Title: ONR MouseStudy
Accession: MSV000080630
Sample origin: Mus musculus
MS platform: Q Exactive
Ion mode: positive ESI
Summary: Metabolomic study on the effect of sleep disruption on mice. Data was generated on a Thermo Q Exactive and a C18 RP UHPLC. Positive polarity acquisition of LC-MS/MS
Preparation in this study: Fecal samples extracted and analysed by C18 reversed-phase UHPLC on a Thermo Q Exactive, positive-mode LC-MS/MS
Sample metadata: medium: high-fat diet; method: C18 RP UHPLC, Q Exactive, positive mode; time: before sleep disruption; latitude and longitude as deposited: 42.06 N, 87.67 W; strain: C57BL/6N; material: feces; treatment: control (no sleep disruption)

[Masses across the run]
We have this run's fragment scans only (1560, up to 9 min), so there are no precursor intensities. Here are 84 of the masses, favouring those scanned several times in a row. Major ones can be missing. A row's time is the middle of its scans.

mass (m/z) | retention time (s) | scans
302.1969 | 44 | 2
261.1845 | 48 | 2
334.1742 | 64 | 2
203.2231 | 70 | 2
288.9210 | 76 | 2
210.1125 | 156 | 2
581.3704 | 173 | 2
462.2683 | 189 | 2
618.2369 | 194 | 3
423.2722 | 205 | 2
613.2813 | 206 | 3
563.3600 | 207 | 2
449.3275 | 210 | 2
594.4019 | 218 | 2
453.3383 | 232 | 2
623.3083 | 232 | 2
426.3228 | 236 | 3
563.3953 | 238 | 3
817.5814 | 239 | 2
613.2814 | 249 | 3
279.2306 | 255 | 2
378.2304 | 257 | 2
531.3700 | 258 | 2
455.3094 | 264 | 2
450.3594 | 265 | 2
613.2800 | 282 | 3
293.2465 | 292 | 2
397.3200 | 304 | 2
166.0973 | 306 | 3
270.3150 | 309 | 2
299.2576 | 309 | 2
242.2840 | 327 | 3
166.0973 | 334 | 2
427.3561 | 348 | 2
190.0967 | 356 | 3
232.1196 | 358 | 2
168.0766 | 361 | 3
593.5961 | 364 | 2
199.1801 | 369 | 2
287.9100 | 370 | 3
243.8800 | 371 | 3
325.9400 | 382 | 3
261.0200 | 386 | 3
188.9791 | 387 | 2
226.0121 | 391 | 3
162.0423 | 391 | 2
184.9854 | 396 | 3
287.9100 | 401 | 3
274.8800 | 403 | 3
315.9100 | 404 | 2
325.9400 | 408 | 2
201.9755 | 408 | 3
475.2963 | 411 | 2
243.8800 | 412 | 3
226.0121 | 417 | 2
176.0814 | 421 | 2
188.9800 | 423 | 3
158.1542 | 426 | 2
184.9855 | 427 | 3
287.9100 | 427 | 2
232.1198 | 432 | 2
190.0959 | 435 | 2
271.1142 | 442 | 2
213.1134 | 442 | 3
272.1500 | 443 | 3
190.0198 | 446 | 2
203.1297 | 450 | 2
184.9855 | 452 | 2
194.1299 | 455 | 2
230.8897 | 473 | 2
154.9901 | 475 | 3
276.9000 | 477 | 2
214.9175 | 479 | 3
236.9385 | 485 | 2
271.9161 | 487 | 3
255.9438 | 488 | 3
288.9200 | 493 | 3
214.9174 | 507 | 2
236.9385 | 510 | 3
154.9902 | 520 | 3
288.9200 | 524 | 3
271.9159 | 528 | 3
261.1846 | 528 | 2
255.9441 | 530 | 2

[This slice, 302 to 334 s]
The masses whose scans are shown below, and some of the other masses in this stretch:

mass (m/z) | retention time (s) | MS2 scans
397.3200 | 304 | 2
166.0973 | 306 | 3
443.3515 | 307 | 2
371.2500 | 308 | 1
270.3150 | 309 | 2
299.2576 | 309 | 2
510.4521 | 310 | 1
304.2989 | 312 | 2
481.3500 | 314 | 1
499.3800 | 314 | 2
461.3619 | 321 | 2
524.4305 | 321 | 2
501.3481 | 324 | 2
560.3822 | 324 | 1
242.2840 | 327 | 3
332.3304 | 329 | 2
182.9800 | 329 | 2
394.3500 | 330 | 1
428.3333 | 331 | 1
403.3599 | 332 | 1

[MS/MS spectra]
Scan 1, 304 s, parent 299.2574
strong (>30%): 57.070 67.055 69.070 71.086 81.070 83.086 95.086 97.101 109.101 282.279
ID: Composition C18H35O3+; not identified further. Likely class: Fatty Acyls.
Peak assignments:
  109.101 = C8H13+ loss of C10H22O3
  97.101 = C7H13+
  95.086 = C7H11+
  83.086 = C6H11+
  81.070 = C6H9+
  71.086 = C5H11+
  69.070 = C5H9+
  67.055 = C5H7+
  57.070 = C4H9+

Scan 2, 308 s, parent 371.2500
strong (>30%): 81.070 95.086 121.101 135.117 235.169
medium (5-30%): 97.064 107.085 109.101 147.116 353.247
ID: By mass alone: 147.116 C11H15+, 135.117 C10H15+, 121.101 C9H13+, 109.101 C8H13+, 107.085 C8H11+, 95.086 C7H11+, 81.070 C6H9+.

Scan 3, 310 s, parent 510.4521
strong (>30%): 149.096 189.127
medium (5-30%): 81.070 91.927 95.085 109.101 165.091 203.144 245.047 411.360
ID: Ranked ion formulas (unconfirmed): C31H60NO4+, score 0.75. Under C31H60NO4+: peaks explained: 411.360 C29H47O+, 203.144 C14H19O+, 189.127 C13H17O+, 165.091 C10H13O2+, 149.096 C10H13O+, 109.101 C8H13+, 95.085 C7H11+, 81.070 C6H9+.

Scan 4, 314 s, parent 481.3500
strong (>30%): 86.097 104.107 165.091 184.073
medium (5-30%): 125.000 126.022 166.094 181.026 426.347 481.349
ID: By mass alone: 104.107 C5H14NO+, 86.097 C5H12N+. Often a marker: 104.107 (choline); isomers are possible.

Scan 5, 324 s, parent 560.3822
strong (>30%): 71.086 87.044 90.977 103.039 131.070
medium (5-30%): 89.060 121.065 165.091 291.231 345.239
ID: [M+NH4]+ of C29H50O9; a weak lead is CCCCCCCCCc1ccc(OCCOCCOCCOCCOCCOCCOCC(=O)O)cc1 or something close to it.
Structure candidates for C29H50O9 [M+NH4]+, most likely first:
  36% CCCCCCCCCc1ccc(OCCOCCOCCOCCOCCOCCOCC(=O)O)cc1
  8% CCC(C)CCC(CC)c1ccc(OCCOCCOCCOCCOCCOCCOCC(=O)O)cc1
  56% not listed
Peak assignments:
  291.231 = C19H31O2+
  165.091 = C10H13O2+
  131.070 = C6H11O3+
  121.065 = C8H9O+
  103.039 = C4H7O3+
  89.060 = C4H9O2+
  87.044 = C4H7O2+
  71.086 = C5H11+

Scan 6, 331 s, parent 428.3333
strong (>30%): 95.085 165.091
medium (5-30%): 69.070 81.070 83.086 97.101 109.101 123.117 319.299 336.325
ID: Tentative composition C24H46NO5+. A better scan would help confirm this.
Peak assignments:
  336.325 = C22H42NO+ loss of C2H4O4
  319.299 = C22H39O+ loss of C2H7NO4
  165.091 = C10H13O2+
  123.117 = C9H15+
  109.101 = C8H13+
  97.101 = C7H13+
  95.085 = C7H11+
  83.086 = C6H11+
  81.070 = C6H9+
  69.070 = C5H9+

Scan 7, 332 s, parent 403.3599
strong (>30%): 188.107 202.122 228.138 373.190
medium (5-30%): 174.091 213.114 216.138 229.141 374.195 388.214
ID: Unassigned.

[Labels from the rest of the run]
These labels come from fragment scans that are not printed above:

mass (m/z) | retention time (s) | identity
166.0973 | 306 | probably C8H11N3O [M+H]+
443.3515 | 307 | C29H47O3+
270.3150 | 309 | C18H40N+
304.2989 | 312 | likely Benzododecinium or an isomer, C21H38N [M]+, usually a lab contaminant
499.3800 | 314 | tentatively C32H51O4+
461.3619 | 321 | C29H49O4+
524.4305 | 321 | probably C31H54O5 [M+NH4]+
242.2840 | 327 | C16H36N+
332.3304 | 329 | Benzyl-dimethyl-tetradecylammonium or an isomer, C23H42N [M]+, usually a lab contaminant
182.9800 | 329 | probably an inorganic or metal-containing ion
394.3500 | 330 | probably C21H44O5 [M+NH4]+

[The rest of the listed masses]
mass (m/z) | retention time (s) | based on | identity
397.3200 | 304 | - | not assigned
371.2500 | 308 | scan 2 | not assigned
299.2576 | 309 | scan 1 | C18H35O3+
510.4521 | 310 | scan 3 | not assigned
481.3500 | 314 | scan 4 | not assigned
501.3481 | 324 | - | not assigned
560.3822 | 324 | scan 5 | tentatively CCCCCCCCCc1ccc(OCCOCCOCCOCCOCCOCCOCC(=O)O)cc1 or an isomer, C29H50O9 [M+NH4]+, usually a lab contaminant
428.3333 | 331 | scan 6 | tentatively C24H46NO5+
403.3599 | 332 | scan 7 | not assigned